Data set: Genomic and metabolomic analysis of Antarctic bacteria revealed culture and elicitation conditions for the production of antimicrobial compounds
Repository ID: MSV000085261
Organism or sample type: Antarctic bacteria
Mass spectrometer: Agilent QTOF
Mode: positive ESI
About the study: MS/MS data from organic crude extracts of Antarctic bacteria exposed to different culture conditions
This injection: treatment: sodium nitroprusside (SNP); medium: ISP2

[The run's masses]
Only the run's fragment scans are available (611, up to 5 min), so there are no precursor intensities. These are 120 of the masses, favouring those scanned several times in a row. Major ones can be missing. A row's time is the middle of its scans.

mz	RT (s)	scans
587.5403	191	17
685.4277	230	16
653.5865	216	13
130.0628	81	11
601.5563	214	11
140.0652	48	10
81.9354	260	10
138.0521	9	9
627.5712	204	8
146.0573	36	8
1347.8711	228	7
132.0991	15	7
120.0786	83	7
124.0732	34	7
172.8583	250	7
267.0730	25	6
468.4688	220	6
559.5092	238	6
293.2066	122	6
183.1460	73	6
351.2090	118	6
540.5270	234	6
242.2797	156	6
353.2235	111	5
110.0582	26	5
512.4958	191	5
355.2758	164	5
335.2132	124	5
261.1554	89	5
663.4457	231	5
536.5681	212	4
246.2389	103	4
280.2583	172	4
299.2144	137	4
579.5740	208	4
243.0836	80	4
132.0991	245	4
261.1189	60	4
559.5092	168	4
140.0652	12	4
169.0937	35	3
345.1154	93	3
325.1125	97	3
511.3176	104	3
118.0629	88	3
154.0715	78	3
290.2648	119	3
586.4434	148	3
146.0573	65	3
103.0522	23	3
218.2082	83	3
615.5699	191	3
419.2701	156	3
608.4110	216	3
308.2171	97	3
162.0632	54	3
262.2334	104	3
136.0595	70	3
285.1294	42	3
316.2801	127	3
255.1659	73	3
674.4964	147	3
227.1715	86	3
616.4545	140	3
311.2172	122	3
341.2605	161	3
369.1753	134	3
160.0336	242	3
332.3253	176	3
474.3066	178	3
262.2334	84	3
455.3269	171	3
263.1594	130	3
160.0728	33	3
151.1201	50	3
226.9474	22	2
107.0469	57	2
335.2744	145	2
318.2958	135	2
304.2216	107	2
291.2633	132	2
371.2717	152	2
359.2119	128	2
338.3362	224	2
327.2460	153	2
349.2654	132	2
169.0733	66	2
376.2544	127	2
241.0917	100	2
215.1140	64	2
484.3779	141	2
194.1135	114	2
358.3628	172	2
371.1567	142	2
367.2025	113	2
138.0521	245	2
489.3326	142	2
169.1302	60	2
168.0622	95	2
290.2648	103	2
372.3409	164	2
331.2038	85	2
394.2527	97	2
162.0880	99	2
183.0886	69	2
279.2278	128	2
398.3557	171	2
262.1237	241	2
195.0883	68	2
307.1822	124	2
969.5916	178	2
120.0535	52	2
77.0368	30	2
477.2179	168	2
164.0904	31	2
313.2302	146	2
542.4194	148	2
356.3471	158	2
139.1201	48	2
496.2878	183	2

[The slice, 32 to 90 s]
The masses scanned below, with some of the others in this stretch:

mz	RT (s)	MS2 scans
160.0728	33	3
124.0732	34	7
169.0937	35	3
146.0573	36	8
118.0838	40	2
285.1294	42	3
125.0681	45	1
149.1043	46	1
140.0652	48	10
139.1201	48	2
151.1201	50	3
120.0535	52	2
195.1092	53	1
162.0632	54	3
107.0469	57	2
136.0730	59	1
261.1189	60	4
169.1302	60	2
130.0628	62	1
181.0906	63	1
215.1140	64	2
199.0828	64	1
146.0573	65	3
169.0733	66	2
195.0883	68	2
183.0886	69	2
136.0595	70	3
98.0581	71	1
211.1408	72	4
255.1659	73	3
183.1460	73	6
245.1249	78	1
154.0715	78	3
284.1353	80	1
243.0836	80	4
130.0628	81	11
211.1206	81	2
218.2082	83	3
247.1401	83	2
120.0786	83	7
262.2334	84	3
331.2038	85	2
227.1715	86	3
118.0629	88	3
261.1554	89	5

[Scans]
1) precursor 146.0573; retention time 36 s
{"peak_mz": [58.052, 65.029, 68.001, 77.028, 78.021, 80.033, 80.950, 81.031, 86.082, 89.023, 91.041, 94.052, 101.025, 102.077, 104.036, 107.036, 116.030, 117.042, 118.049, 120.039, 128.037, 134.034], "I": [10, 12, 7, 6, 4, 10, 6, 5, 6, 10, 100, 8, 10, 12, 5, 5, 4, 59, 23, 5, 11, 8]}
Tentative composition C7H9NNaO+. Another ion of the same compound would help confirm this.

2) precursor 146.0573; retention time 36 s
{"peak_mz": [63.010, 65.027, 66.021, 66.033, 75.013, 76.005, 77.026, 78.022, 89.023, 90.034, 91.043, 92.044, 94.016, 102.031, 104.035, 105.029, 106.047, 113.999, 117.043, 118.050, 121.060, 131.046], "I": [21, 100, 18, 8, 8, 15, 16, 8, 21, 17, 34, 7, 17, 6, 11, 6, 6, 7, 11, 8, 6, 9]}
Tentative composition C7H9NNaO+. Another ion of the same compound would help confirm this. Confidence 0.80.
Peak assignments:
105.029 C5H6NaO+
102.031 C5H5NNa+
90.034 C6H4N+

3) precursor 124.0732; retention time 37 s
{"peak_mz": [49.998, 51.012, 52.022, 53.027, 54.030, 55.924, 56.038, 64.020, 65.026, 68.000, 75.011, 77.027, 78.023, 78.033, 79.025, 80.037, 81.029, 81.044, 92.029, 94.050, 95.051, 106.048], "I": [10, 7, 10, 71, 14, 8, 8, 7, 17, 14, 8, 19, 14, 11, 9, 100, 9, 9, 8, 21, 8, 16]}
Precursor loses C2H6O to 78.033.

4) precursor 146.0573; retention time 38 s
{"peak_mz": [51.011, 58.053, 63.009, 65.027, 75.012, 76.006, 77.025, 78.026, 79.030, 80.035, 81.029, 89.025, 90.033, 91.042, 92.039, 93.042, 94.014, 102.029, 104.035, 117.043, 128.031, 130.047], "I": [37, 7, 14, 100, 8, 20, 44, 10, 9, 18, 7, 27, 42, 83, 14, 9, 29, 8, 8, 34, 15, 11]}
Tentative composition C7H9NNaO+. Another ion of the same compound would help confirm this. Confidence 0.83.
Peak assignments:
90.033 C6H4N+
81.029 C3H6NaO+

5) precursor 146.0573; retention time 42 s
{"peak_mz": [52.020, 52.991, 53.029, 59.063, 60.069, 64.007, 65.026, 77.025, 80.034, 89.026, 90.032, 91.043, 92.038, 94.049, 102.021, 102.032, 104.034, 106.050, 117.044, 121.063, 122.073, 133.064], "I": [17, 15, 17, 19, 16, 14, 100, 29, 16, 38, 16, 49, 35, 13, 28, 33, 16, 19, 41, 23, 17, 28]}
Ion formula C7H9NNaO+; adduct and structure open. This scan alone may not settle the call. Some main peaks are unassigned, so the spectrum may be mixed.

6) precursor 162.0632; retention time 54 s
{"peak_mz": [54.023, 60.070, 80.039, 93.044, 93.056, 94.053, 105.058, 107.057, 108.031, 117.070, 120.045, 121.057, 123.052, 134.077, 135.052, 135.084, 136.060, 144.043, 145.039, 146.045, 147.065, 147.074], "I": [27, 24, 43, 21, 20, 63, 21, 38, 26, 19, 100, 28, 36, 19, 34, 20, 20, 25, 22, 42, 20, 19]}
Precursor loses HCN to 135.052, 3 H2O to 108.031.

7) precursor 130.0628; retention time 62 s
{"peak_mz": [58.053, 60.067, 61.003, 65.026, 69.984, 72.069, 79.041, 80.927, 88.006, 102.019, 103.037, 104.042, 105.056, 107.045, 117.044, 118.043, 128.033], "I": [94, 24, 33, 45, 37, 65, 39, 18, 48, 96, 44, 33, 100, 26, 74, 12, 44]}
Not annotated.

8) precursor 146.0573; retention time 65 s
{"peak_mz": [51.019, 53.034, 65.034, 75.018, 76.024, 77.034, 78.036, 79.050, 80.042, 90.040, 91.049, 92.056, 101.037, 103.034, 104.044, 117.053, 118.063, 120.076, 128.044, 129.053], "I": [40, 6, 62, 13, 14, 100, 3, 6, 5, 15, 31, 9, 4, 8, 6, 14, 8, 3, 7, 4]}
Likely formula C7H9NO ([M+Na]+, ion C7H9NNaO+). This scan alone may not settle the call. Confidence 0.76.
Peak assignments:
118.063 C6H9NNa+
Structure candidates for C7H9NO [M+Na]+, most likely first:
2-Acetyl-1-methylpyrrole, CC(=O)c1cccn1C: 7%
o-Anisidine, COc1ccccc1N: 4%
4-Ethyl-1H-pyrrole-2-carbaldehyde, CCc1c[nH]c(C=O)c1: 3%
none of these: 86%

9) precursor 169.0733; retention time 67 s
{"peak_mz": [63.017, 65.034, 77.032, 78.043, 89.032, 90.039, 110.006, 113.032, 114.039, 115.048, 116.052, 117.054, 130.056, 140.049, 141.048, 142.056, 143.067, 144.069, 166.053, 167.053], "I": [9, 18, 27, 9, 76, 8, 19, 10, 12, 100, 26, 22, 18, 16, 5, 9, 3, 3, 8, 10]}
Tentative composition C9H10N2Na+. Another ion of the same compound would help confirm this. Some main peaks are unassigned, so the spectrum may be mixed.

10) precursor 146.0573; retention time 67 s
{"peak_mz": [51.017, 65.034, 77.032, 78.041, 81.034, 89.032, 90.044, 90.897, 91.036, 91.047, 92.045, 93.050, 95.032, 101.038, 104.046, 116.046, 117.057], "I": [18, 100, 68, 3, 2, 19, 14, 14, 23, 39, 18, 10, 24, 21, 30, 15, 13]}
Tentative composition C7H9NNaO+. This scan alone may not settle the call. Some main peaks are unassigned, so the spectrum may be mixed.

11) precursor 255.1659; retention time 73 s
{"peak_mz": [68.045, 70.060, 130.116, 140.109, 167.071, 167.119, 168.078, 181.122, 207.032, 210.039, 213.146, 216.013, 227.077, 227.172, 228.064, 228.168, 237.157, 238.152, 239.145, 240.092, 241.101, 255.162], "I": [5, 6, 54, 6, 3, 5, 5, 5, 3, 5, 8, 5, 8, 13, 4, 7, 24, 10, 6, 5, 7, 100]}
Precursor loses H2O to 237.157, CO to 227.172.

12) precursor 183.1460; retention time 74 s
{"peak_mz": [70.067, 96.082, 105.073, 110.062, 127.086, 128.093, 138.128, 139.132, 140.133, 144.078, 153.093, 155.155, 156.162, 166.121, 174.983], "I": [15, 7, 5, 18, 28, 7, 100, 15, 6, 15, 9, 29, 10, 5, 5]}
Unknown.

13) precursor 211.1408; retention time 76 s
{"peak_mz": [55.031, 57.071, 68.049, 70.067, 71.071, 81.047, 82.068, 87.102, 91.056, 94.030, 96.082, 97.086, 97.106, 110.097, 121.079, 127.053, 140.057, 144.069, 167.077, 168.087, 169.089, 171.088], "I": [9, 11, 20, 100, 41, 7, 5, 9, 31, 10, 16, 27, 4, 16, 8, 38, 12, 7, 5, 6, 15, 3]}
Low-mass fragments fit 57.071 C4H9+.

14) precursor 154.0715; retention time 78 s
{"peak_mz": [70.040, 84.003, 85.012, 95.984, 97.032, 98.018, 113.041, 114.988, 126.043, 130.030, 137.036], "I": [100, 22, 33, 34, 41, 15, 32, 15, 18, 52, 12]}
Likely formula C5H7N5O ([M+H]+, ion C5H8N5O+).

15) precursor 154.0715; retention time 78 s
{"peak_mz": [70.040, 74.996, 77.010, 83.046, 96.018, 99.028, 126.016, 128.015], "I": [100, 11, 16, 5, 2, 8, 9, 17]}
Tentative composition C5H8N5O+. Confidence 0.68.
Structure candidates for C5H7N5O [M+H]+, most likely first:
1-methoxyimidazo[1,5-b][1,2,4]triazol-7-amine, COn1cnn2cnc(N)c12: 9%
1-methoxyimidazo[1,5-b][1,2,4]triazol-5-amine, COn1cnn2c(N)ncc12: 4%
none of these: 87%

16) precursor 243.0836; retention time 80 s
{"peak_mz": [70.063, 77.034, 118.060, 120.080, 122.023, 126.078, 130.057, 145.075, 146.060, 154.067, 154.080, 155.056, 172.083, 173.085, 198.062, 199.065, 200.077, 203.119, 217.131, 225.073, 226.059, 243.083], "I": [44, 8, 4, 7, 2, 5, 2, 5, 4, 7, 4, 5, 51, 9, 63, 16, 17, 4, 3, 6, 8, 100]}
Precursor loses HNCO to 200.077, CH3NO to 198.062.

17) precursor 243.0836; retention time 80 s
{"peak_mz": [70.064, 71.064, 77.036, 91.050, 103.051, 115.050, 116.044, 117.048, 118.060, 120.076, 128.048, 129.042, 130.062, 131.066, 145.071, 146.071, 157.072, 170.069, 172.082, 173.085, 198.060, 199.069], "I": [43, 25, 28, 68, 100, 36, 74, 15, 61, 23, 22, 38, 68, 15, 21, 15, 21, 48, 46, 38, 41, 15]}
Low-mass fragments fit 70.064 C4H8N+.

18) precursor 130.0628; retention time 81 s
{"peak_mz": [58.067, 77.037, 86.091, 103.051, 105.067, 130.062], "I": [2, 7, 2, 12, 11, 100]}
Tentative composition C7H9NNa+. Confidence 0.51.
Structure candidates for C7H9N [M+Na]+, most likely first:
N-Methylaniline, CNc1ccccc1: 15%
none of these: 85%

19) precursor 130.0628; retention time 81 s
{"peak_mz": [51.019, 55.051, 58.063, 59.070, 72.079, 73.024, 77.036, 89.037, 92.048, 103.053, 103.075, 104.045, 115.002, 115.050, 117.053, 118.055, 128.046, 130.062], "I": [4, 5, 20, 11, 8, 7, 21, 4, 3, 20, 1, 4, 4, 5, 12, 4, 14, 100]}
No annotation.

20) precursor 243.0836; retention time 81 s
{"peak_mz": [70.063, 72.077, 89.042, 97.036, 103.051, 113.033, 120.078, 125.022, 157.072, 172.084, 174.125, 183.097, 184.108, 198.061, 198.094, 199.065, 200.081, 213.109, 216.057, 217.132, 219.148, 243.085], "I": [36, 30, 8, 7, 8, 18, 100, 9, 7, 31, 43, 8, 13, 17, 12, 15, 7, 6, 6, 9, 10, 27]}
Precursor loses CH3NO to 198.061. Low-mass fragments fit 113.033 C4H5N2O2+.

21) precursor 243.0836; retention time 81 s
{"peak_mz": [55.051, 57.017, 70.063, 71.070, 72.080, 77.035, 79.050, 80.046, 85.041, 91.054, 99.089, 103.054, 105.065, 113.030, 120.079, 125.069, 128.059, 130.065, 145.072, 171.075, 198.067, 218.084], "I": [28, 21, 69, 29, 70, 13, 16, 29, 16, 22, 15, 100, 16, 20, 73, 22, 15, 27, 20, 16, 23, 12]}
Low-mass fragments fit 72.080 C4H10N+.

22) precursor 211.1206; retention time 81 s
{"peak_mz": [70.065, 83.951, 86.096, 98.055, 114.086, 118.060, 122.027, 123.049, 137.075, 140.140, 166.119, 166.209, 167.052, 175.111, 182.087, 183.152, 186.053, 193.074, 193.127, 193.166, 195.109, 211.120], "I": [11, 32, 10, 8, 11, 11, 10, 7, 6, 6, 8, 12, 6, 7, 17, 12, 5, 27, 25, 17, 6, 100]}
Ion formula C14H15N2+; adduct and structure open. This scan alone may not settle the call.

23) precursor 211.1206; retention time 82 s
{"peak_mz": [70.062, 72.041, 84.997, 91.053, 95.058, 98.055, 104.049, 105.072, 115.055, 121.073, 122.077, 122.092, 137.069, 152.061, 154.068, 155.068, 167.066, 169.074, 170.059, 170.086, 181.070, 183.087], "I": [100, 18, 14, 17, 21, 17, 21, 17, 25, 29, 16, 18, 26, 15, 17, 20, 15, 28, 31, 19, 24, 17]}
Ion formula C14H15N2+; adduct and structure open. This scan alone may not settle the call. Some main peaks are unassigned, so the spectrum may be mixed.

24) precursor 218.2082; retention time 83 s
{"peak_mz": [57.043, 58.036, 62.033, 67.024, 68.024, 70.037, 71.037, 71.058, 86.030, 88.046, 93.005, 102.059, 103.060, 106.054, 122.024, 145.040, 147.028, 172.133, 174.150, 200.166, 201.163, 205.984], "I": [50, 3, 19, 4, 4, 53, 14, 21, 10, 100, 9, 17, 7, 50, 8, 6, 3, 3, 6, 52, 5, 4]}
Tentative composition C12H28NO2+. This scan alone may not settle the call. Some main peaks are unassigned, so the spectrum may be mixed.

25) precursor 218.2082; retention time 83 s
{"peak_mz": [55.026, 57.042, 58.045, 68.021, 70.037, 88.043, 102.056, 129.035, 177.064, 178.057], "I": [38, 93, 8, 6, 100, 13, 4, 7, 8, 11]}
Tentative composition C12H28NO2+. This scan alone may not settle the call. Some main peaks are unassigned, so the spectrum may be mixed.

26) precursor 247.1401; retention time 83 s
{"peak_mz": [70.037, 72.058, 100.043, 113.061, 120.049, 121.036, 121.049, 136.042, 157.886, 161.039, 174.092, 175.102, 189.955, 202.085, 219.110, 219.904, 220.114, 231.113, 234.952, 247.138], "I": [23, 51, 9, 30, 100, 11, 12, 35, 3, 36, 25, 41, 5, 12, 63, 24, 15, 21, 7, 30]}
Precursor loses C2H4 to 219.110. Low-mass fragments fit 113.061 C6H9O2+.

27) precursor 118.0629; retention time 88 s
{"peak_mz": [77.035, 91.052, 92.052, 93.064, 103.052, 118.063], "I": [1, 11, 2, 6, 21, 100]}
Tentative composition C6H9NNa+.

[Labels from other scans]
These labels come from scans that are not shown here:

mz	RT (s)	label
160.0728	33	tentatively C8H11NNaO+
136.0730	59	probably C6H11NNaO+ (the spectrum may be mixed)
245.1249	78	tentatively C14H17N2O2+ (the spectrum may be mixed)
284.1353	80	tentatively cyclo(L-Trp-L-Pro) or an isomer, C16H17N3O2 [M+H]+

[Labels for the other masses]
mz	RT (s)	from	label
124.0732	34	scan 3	unknown
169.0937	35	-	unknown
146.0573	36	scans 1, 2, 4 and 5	tentatively C7H9NNaO+
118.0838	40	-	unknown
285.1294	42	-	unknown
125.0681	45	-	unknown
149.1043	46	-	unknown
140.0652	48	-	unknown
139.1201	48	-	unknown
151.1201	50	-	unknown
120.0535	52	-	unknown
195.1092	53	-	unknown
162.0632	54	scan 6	unknown
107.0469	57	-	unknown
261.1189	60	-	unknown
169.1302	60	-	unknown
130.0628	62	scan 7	unknown
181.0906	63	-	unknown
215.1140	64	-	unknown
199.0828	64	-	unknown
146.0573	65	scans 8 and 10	probably C7H9NO [M+Na]+
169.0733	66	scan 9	tentatively C9H10N2Na+ (the spectrum may be mixed)
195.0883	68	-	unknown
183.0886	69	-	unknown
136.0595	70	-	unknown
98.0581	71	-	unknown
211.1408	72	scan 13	unknown
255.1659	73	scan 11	unknown
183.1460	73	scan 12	unknown
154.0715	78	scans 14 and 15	probably C5H7N5O [M+H]+
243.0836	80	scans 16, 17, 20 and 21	unknown
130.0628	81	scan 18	tentatively C7H9NNa+
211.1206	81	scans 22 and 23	probably C14H15N2+
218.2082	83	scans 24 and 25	tentatively C12H28NO2+ (the spectrum may be mixed)
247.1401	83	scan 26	unknown
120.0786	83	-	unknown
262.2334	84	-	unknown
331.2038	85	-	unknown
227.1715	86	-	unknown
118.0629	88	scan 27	tentatively C6H9NNa+
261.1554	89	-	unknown